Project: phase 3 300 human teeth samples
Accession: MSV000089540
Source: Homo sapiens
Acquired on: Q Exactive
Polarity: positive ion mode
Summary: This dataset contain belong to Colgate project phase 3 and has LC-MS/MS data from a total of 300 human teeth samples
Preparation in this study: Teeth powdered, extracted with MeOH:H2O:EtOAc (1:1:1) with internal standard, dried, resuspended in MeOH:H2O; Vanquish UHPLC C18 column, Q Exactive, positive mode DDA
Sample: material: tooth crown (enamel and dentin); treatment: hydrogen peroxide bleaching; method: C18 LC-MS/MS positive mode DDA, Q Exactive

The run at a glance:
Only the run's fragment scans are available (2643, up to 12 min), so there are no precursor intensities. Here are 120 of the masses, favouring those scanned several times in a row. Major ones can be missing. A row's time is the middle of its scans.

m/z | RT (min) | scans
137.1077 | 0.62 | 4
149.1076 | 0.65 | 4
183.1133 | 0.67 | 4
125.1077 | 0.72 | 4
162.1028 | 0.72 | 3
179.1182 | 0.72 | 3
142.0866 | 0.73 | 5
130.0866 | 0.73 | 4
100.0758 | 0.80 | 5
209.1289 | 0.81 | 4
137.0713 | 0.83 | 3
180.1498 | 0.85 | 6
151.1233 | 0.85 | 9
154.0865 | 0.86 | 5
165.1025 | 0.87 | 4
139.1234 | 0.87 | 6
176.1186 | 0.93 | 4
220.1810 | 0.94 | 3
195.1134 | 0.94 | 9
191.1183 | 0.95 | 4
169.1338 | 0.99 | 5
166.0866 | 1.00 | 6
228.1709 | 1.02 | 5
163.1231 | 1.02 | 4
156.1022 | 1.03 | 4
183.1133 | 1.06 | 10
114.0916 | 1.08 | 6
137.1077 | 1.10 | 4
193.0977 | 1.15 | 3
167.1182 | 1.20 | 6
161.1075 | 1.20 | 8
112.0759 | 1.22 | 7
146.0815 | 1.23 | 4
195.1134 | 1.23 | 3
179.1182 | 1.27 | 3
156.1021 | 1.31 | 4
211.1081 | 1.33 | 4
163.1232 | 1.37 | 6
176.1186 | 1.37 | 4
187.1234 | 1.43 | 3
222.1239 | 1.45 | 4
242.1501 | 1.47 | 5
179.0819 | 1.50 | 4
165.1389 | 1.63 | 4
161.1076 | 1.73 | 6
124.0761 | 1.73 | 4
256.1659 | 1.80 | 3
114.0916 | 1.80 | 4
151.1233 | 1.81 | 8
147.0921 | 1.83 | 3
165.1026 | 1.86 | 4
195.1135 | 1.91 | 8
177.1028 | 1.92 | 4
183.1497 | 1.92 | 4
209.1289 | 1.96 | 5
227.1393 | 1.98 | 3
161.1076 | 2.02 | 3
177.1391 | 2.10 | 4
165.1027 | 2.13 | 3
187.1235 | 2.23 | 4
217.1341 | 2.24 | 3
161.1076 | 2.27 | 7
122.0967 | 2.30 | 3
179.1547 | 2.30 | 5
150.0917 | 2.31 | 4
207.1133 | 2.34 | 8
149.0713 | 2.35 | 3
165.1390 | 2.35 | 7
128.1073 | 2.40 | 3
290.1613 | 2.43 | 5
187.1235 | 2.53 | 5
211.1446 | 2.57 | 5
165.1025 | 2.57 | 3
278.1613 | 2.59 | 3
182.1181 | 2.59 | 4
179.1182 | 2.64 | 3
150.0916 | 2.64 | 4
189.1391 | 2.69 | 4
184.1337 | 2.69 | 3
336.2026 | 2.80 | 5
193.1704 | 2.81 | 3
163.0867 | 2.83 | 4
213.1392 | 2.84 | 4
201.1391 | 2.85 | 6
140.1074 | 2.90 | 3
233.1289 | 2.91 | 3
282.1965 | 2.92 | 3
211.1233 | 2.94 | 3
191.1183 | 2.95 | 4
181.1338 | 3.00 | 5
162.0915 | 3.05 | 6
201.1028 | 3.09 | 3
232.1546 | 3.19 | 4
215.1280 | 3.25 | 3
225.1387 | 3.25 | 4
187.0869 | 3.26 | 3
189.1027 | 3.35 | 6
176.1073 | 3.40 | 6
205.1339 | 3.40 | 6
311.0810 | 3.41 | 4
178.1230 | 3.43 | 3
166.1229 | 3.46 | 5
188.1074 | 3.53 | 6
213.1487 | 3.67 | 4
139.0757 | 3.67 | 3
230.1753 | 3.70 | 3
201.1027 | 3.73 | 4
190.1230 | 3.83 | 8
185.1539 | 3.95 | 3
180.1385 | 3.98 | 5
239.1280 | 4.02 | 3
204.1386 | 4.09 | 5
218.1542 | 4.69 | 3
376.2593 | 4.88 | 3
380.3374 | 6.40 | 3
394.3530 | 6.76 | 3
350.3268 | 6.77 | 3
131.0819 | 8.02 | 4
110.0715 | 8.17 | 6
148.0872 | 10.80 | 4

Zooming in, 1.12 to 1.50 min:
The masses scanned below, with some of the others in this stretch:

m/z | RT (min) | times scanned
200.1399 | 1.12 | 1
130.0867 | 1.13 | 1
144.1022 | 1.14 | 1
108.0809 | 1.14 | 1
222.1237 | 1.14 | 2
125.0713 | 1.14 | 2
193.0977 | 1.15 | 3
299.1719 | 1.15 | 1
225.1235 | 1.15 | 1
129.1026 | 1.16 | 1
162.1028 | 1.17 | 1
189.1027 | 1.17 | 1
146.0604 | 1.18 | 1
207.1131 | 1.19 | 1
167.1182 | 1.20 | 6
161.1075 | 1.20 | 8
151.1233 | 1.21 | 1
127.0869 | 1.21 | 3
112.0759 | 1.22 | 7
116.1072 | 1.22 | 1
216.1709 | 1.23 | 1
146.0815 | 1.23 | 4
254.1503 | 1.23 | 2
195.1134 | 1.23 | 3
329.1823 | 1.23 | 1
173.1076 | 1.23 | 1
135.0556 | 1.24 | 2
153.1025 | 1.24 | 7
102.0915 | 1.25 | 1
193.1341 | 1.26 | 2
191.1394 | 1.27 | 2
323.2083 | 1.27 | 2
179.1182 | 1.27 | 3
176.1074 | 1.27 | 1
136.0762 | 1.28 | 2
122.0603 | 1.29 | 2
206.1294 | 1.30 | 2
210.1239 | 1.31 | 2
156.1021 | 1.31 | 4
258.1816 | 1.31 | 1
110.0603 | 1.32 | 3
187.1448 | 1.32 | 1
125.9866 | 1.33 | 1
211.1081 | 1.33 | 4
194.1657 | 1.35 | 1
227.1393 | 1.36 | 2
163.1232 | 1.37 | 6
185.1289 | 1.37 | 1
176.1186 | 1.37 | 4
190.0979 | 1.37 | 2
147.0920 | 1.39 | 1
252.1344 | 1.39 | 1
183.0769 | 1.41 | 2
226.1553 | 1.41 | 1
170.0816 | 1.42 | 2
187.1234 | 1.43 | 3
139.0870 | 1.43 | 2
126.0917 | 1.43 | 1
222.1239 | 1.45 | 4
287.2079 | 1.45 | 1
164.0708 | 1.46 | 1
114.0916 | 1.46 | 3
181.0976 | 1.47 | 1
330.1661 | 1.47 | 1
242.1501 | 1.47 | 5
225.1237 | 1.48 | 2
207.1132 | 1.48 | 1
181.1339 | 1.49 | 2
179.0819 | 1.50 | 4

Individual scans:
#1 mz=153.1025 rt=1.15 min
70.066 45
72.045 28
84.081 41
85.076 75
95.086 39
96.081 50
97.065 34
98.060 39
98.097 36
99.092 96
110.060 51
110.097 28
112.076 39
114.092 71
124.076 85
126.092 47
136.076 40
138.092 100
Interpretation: Ion formula C8H13N2O+; adduct and structure open. (p = 0.96).
Peaks: m/z 70.066 C4H8N+; m/z 72.045 C3H6NO+; m/z 84.081 C5H10N+; m/z 85.076 C4H9N2+; m/z 95.086 C7H11+; m/z 96.081 C6H10N+; m/z 97.065 C6H9O+; m/z 98.060 C5H8NO+; m/z 98.097 C6H12N+; m/z 99.092 C5H11N2+; m/z 110.060 C6H8NO+; m/z 110.097 C7H12N+; m/z 112.076 C6H10NO+; m/z 114.092 C6H12NO+; m/z 124.076 C7H10NO+; m/z 126.092 C7H12NO+; m/z 136.076 C8H10NO+

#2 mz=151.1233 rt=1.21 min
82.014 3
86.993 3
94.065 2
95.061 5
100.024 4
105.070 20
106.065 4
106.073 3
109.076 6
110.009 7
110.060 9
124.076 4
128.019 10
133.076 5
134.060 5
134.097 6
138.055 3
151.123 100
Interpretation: Best ion formula, uncertain: C9H15N2+.

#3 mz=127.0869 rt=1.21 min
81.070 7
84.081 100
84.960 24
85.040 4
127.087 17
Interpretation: Likely formula C6H10N2O ([M+H]+, ion C6H11N2O+). (p = 0.82).
Peaks: m/z 84.081 C5H10N+; m/z 85.040 C3H5N2O+; m/z 127.087 C6H11N2O+ (precursor)

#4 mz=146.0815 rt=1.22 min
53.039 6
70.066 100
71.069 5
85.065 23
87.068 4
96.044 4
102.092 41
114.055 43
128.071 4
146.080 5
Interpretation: Ion formula C6H12NO3+; adduct and structure open. (p = 1.00).
Peaks: m/z 53.039 C4H5+; m/z 70.066 C4H8N+; m/z 85.065 C5H9O+; m/z 96.044 C5H6NO+; m/z 102.092 C5H12NO+; m/z 114.055 C5H8NO2+; m/z 128.071 C6H10NO2+; m/z 146.080 C6H12NO3+ (precursor)

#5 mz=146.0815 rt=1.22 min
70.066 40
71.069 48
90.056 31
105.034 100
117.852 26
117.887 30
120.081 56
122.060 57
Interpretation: Ion formula C6H12NO3+; adduct and structure open. A better scan would help confirm this. Much of the strong signal is not assigned to this ion.

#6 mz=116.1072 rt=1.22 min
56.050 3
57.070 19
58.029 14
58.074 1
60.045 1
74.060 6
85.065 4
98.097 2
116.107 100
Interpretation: Ion formula C6H14NO+; adduct and structure open. (p = 1.00).
Peaks: m/z 56.050 C3H6N+; m/z 57.070 C4H9+; m/z 58.029 C2H4NO+; m/z 60.045 C2H6NO+; m/z 74.060 C3H8NO+; m/z 85.065 C5H9O+; m/z 98.097 C6H12N+; m/z 116.107 C6H14NO+ (precursor)

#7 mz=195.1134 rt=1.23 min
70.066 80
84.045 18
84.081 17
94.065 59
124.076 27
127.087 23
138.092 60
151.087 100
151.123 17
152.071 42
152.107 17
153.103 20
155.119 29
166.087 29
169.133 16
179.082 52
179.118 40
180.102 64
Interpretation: Likely formula C10H14N2O2 ([M+H]+, ion C10H15N2O2+). A better scan would help confirm this. (p = 0.78).
Peaks: m/z 70.066 C4H8N+; m/z 84.045 C4H6NO+; m/z 84.081 C5H10N+; m/z 94.065 C6H8N+; m/z 124.076 C7H10NO+; m/z 127.087 C6H11N2O+; m/z 138.092 C8H12NO+; m/z 151.087 C8H11N2O+; m/z 151.123 C9H15N2+; m/z 152.071 C8H10NO2+; m/z 152.107 C9H14NO+; m/z 153.103 C8H13N2O+; m/z 166.087 C9H12NO2+; m/z 179.082 C9H11N2O2+
Structure candidates for C10H14N2O2 [M+H]+, most likely first: Laccarin, CC(O)=C1C(O)=NC2C1=NCCC2C, p=0.08; O=C1C2CCCN2C(=O)C2CCCN12, p=0.07; not listed, p=0.85

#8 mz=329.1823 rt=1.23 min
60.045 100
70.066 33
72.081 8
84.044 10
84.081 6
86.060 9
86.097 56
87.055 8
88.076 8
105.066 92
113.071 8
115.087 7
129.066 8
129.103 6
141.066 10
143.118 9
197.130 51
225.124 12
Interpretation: Likely formula C14H24N4O5 ([M+H]+, ion C14H25N4O5+). (p = 0.88).
Peaks: m/z 60.045 C2H6NO+; m/z 70.066 C4H8N+; m/z 72.081 C4H10N+; m/z 84.044 C4H6NO+; m/z 84.081 C5H10N+; m/z 86.060 C4H8NO+; m/z 86.097 C5H12N+; m/z 87.055 C3H7N2O+; m/z 88.076 C4H10NO+; m/z 105.066 C3H9N2O2+; m/z 113.071 C5H9N2O+; m/z 115.087 C5H11N2O+; m/z 129.066 C5H9N2O2+; m/z 129.103 C6H13N2O+; m/z 141.066 C6H9N2O2+; m/z 143.118 C7H15N2O+; m/z 197.130 C10H17N2O2+; m/z 225.124 C11H17N2O3+
Structure candidates for C14H24N4O5 [M+H]+, most likely first: CC(C)CC(NC(=O)C1CCC(=O)N1)C(=O)NC(CO)C(N)=O (in silico), p=0.10; not listed, p=0.90

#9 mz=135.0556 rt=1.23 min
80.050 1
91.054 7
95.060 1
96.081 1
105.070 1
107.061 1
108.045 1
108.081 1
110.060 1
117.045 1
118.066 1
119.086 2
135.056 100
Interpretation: Ion formula C7H7N2O+; adduct and structure open.

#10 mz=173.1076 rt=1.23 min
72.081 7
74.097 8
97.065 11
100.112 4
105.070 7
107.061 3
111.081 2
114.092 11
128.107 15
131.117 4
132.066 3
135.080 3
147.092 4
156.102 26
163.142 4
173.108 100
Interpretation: Small ions: 147.092 C9H11N2+, 107.061 C6H7N2+, 105.070 C8H9+. No formula scored well. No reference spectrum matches.

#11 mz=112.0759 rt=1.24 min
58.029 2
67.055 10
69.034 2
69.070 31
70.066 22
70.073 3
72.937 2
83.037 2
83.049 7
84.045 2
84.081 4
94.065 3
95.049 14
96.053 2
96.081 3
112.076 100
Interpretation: Ion formula C6H10NO+; adduct and structure open. (p = 1.00).
Peaks: m/z 58.029 C2H4NO+; m/z 67.055 C5H7+; m/z 69.034 C4H5O+; m/z 69.070 C5H9+; m/z 70.066 C4H8N+; m/z 83.049 C5H7O+; m/z 84.045 C4H6NO+; m/z 84.081 C5H10N+; m/z 94.065 C6H8N+; m/z 95.049 C6H7O+; m/z 112.076 C6H10NO+ (precursor)

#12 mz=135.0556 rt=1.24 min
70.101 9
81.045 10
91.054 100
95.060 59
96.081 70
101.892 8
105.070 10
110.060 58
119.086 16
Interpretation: Ion formula C7H7N2O+; adduct and structure open. A better scan would help confirm this.

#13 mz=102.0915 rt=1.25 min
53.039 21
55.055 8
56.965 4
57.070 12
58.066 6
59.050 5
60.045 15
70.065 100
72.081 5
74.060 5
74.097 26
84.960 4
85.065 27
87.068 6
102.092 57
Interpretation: Ion formula C5H12NO+; adduct and structure open. (p = 1.00).
Peaks: m/z 53.039 C4H5+; m/z 55.055 C4H7+; m/z 57.070 C4H9+; m/z 58.066 C3H8N+; m/z 59.050 C3H7O+; m/z 60.045 C2H6NO+; m/z 70.065 C4H8N+; m/z 72.081 C4H10N+; m/z 74.060 C3H8NO+; m/z 74.097 C4H12N+; m/z 85.065 C5H9O+; m/z 102.092 C5H12NO+ (precursor)

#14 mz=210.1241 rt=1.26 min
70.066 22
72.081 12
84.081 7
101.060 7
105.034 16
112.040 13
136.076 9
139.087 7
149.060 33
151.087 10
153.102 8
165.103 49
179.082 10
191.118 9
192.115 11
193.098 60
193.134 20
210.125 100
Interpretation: Ion formula C10H16N3O2+; adduct and structure open. (p = 0.97).
Peaks: m/z 70.066 C4H8N+; m/z 72.081 C4H10N+; m/z 84.081 C5H10N+; m/z 101.060 C5H9O2+; m/z 105.034 C7H5O+; m/z 112.040 C5H6NO2+; m/z 136.076 C8H10NO+; m/z 139.087 C7H11N2O+; m/z 149.060 C9H9O2+; m/z 151.087 C8H11N2O+; m/z 153.102 C8H13N2O+; m/z 165.103 C9H13N2O+; m/z 179.082 C9H11N2O2+; m/z 193.098 C10H13N2O2+; m/z 210.125 C10H16N3O2+ (precursor)

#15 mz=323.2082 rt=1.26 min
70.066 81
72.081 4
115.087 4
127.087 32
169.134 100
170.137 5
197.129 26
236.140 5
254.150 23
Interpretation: Likely formula C16H26N4O3 ([M+H]+, ion C16H27N4O3+). (p = 0.85).
Peaks: m/z 70.066 C4H8N+; m/z 72.081 C4H10N+; m/z 115.087 C5H11N2O+; m/z 127.087 C6H11N2O+; m/z 169.134 C9H17N2O+; m/z 197.129 C10H17N2O2+; m/z 236.140 C12H18N3O2+; m/z 254.150 C12H20N3O3+

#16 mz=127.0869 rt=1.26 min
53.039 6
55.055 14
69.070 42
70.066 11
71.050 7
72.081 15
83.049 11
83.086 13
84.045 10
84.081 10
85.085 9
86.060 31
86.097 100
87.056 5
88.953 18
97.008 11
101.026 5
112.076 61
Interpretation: Best ion formula, uncertain: C6H11N2O+.

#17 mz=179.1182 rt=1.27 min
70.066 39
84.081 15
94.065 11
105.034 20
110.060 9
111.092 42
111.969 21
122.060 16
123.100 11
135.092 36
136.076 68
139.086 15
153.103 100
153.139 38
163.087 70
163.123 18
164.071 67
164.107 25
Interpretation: Best ion formula, uncertain: C10H15N2O+. (p = 0.75).
Peaks: m/z 70.066 C4H8N+; m/z 84.081 C5H10N+; m/z 94.065 C6H8N+; m/z 105.034 C7H5O+; m/z 110.060 C6H8NO+; m/z 111.092 C6H11N2+; m/z 122.060 C7H8NO+; m/z 135.092 C8H11N2+; m/z 136.076 C8H10NO+; m/z 139.086 C7H11N2O+; m/z 153.103 C8H13N2O+; m/z 163.087 C9H11N2O+

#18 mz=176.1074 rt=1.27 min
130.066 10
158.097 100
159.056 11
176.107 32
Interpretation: Likely formula C11H13NO ([M+H]+, ion C11H14NO+). (p = 0.74).
Peaks: m/z 130.066 C9H8N+; m/z 158.097 C11H12N+; m/z 176.107 C11H14NO+ (precursor)

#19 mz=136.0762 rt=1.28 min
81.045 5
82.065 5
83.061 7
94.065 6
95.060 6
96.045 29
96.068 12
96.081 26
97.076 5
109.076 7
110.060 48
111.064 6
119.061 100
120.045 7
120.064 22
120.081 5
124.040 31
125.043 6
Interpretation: Best ion formula, uncertain: C8H10NO+. Much of the strong signal is not assigned to this ion.

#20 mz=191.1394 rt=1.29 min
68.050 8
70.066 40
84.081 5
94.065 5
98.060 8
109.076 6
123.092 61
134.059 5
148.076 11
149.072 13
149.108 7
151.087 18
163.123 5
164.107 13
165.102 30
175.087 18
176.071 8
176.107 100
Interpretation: Best ion formula, uncertain: C8H19N2O3+. A better scan would help confirm this. Much of the strong signal is not assigned to this ion.

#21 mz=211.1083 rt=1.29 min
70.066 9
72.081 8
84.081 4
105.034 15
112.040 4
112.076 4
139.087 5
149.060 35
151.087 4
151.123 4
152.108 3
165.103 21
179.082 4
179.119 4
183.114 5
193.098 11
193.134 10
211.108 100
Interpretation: Likely formula C10H14N2O3 ([M+H]+, ion C10H15N2O3+). (p = 0.71).
Peaks: m/z 70.066 C4H8N+; m/z 72.081 C4H10N+; m/z 84.081 C5H10N+; m/z 105.034 C7H5O+; m/z 112.040 C5H6NO2+; m/z 112.076 C6H10NO+; m/z 139.087 C7H11N2O+; m/z 149.060 C9H9O2+; m/z 151.087 C8H11N2O+; m/z 152.108 C9H14NO+; m/z 165.103 C9H13N2O+; m/z 179.082 C9H11N2O2+; m/z 183.114 C9H15N2O2+; m/z 193.098 C10H13N2O2+; m/z 211.108 C10H15N2O3+ (precursor)

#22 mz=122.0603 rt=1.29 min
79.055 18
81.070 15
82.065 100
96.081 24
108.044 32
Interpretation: Likely formula C7H7NO ([M+H]+, ion C7H8NO+). (p = 0.88).
Peaks: m/z 79.055 C6H7+; m/z 108.044 C6H6NO+

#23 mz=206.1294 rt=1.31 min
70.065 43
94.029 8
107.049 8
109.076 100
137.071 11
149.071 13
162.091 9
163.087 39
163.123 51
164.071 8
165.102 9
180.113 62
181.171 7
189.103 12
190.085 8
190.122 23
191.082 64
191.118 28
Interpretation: Ion formula C11H16N3O+; adduct and structure open. A better scan would help confirm this. (p = 0.93).
Peaks: m/z 70.065 C4H8N+; m/z 94.029 C5H4NO+; m/z 107.049 C7H7O+; m/z 109.076 C6H9N2+; m/z 137.071 C7H9N2O+; m/z 149.071 C8H9N2O+; m/z 162.091 C10H12NO+; m/z 163.087 C9H11N2O+; m/z 163.123 C10H15N2+; m/z 165.102 C9H13N2O+; m/z 180.113 C9H14N3O+; m/z 189.103 C11H13N2O+

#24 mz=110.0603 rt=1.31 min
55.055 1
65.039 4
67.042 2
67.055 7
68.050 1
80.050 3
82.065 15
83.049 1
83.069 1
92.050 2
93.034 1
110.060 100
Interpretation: Ion formula C6H8NO+; adduct and structure open. (p = 1.00).
Peaks: m/z 55.055 C4H7+; m/z 65.039 C5H5+; m/z 67.055 C5H7+; m/z 68.050 C4H6N+; m/z 80.050 C5H6N+; m/z 82.065 C5H8N+; m/z 83.049 C5H7O+; m/z 92.050 C6H6N+; m/z 93.034 C6H5O+; m/z 110.060 C6H8NO+ (precursor)

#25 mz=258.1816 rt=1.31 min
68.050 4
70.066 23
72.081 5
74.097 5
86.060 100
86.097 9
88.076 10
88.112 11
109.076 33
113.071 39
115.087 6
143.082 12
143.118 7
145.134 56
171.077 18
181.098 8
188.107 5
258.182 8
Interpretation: Likely formula C12H23N3O3 ([M+H]+, ion C12H24N3O3+). (p = 0.91). Class: Carboxylic acids and derivatives.
Peaks: m/z 68.050 C4H6N+; m/z 70.066 C4H8N+; m/z 72.081 C4H10N+; m/z 74.097 C4H12N+; m/z 86.060 C4H8NO+; m/z 86.097 C5H12N+; m/z 88.076 C4H10NO+; m/z 88.112 C5H14N+; m/z 109.076 C6H9N2+; m/z 113.071 C5H9N2O+; m/z 115.087 C5H11N2O+; m/z 143.082 C6H11N2O2+; m/z 143.118 C7H15N2O+; m/z 145.134 C7H17N2O+; m/z 171.077 C7H11N2O3+; m/z 181.098 C9H13N2O2+; m/z 258.182 C12H24N3O3+ (precursor)
Structure candidates for C12H23N3O3 [M+H]+, most likely first: CC(C)CCNC(=O)CNC(=O)C1CC(O)CN1 (in silico), p=0.14; CCC(C)CNC(=O)CNC(=O)C1CC(O)CN1 (in silico), p=0.04; not listed, p=0.82

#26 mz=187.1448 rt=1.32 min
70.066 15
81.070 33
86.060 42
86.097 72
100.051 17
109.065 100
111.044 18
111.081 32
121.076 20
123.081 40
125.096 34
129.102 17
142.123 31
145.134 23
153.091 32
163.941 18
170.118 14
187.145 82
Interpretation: Ion formula C9H19N2O2+; adduct and structure open. (p = 0.96).
Peaks: m/z 70.066 C4H8N+; m/z 81.070 C6H9+; m/z 86.060 C4H8NO+; m/z 86.097 C5H12N+; m/z 109.065 C7H9O+; m/z 111.081 C7H11O+; m/z 121.076 C7H9N2+; m/z 123.081 C8H11O+; m/z 125.096 C8H13O+; m/z 129.102 C6H13N2O+; m/z 142.123 C8H16NO+; m/z 145.134 C7H17N2O+; m/z 170.118 C9H16NO2+; m/z 187.145 C9H19N2O2+ (precursor)

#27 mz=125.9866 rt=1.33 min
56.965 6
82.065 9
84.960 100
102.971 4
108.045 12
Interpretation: Reads as calcium adduct ion (CaC3H4NO2+). (p = 0.65)

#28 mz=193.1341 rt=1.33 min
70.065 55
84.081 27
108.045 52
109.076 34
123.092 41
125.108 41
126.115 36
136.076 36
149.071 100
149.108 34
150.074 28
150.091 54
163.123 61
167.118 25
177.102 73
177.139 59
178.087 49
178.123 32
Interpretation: Best ion formula, uncertain: C11H17N2O+. A better scan would help confirm this. (p = 0.75).
Peaks: m/z 70.065 C4H8N+; m/z 84.081 C5H10N+; m/z 108.045 C6H6NO+; m/z 109.076 C6H9N2+; m/z 123.092 C7H11N2+; m/z 125.108 C7H13N2+; m/z 136.076 C8H10NO+; m/z 149.071 C8H9N2O+; m/z 149.108 C9H13N2+; m/z 150.091 C9H12NO+; m/z 163.123 C10H15N2+; m/z 167.118 C9H15N2O+; m/z 177.102 C10H13N2O+

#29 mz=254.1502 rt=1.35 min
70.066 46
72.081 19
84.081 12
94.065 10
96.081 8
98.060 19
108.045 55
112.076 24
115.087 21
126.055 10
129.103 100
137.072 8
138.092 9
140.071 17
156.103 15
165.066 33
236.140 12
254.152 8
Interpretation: Best ion formula, uncertain: C12H20N3O3+. A better scan would help confirm this. (p = 0.74).
Peaks: m/z 70.066 C4H8N+; m/z 72.081 C4H10N+; m/z 84.081 C5H10N+; m/z 94.065 C6H8N+; m/z 96.081 C6H10N+; m/z 98.060 C5H8NO+; m/z 108.045 C6H6NO+; m/z 112.076 C6H10NO+; m/z 115.087 C5H11N2O+; m/z 126.055 C6H8NO2+; m/z 129.103 C6H13N2O+; m/z 137.072 C7H9N2O+; m/z 138.092 C8H12NO+; m/z 140.071 C7H10NO2+; m/z 156.103 C8H14NO2+; m/z 165.066 C8H9N2O2+; m/z 236.140 C12H18N3O2+; m/z 254.152 C12H20N3O3+ (precursor)

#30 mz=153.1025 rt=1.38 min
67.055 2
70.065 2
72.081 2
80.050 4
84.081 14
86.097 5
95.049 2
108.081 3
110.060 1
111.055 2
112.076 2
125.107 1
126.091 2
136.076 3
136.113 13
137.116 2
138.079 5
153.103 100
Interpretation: Likely formula C8H12N2O ([M+H]+, ion C8H13N2O+). (p = 0.94).
Peaks: m/z 67.055 C5H7+; m/z 70.065 C4H8N+; m/z 72.081 C4H10N+; m/z 80.050 C5H6N+; m/z 84.081 C5H10N+; m/z 86.097 C5H12N+; m/z 95.049 C6H7O+; m/z 108.081 C7H10N+; m/z 110.060 C6H8NO+; m/z 111.055 C5H7N2O+; m/z 112.076 C6H10NO+; m/z 125.107 C7H13N2+; m/z 126.091 C7H12NO+; m/z 136.076 C8H10NO+; m/z 138.079 C7H10N2O+•; m/z 153.103 C8H13N2O+ (precursor)

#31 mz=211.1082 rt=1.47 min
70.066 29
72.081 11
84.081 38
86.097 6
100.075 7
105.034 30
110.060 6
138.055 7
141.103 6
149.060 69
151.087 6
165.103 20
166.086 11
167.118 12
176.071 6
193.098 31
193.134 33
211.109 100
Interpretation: Ion formula C10H15N2O3+; adduct and structure open. (p = 0.99).
Peaks: m/z 70.066 C4H8N+; m/z 72.081 C4H10N+; m/z 84.081 C5H10N+; m/z 86.097 C5H12N+; m/z 100.075 C5H10NO+; m/z 105.034 C7H5O+; m/z 110.060 C6H8NO+; m/z 138.055 C7H8NO2+; m/z 141.103 C7H13N2O+; m/z 149.060 C9H9O2+; m/z 151.087 C8H11N2O+; m/z 165.103 C9H13N2O+; m/z 166.086 C9H12NO2+; m/z 167.118 C9H15N2O+; m/z 176.071 C10H10NO2+; m/z 193.098 C10H13N2O2+; m/z 211.109 C10H15N2O3+ (precursor)

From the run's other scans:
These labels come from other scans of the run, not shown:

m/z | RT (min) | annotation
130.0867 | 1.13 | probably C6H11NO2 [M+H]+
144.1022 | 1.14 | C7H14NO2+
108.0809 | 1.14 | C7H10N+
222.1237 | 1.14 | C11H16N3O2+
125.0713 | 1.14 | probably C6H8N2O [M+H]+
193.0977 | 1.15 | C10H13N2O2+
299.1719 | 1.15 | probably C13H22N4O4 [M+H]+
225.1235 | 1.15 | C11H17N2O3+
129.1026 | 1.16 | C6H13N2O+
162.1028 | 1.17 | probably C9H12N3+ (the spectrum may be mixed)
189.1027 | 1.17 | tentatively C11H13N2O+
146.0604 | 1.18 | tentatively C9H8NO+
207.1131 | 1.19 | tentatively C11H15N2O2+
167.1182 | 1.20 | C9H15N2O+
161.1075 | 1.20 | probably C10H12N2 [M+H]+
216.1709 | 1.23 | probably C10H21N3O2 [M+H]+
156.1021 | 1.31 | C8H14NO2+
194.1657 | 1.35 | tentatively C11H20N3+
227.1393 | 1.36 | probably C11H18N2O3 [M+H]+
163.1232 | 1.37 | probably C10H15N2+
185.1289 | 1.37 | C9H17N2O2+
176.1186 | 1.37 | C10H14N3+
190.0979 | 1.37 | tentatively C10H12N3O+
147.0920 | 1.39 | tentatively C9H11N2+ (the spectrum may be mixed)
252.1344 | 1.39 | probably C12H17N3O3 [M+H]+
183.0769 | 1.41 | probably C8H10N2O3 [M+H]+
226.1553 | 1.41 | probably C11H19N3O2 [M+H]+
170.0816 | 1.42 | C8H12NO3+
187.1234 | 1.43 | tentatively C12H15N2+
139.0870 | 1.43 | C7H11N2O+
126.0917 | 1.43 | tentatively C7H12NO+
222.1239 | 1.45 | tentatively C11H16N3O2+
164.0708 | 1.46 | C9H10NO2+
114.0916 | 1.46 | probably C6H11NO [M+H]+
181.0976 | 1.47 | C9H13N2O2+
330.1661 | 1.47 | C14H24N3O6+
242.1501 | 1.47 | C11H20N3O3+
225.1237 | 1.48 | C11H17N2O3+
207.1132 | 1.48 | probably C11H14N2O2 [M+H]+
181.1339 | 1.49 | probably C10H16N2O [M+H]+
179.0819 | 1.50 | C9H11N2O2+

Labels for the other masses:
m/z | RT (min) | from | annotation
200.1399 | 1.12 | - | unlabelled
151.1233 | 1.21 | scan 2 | tentatively C9H15N2+
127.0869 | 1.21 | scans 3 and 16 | probably C6H10N2O [M+H]+
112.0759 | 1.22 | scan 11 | C6H10NO+
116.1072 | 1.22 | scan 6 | C6H14NO+
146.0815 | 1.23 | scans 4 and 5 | C6H12NO3+
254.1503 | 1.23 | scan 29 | tentatively C12H20N3O3+
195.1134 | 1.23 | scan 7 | probably C10H14N2O2 [M+H]+
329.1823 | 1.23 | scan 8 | probably C14H24N4O5 [M+H]+
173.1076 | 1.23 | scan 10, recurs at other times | unlabelled (perhaps background, or a peak's tail)
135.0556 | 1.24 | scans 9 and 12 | probably C7H7N2O+
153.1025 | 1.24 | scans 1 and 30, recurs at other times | probably C8H12N2O [M+H]+ (perhaps background, or a peak's tail)
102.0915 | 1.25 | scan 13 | C5H12NO+
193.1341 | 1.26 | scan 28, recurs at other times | tentatively C11H17N2O+ (perhaps background, or a peak's tail)
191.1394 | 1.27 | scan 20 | tentatively C8H19N2O3+ (the spectrum may be mixed)
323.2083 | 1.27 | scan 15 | probably C16H26N4O3 [M+H]+
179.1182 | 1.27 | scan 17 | tentatively C10H15N2O+
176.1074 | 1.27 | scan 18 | probably C11H13NO [M+H]+
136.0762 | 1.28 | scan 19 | tentatively C8H10NO+ (the spectrum may be mixed)
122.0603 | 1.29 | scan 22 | probably C7H7NO [M+H]+
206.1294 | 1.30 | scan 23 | probably C11H16N3O+
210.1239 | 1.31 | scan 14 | C10H16N3O2+
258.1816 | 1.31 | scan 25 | probably C12H23N3O3 [M+H]+
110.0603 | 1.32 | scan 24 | C6H8NO+
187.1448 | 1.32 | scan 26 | C9H19N2O2+
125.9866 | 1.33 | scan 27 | probably a calcium adduct ion
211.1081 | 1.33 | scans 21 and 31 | probably C10H14N2O3 [M+H]+
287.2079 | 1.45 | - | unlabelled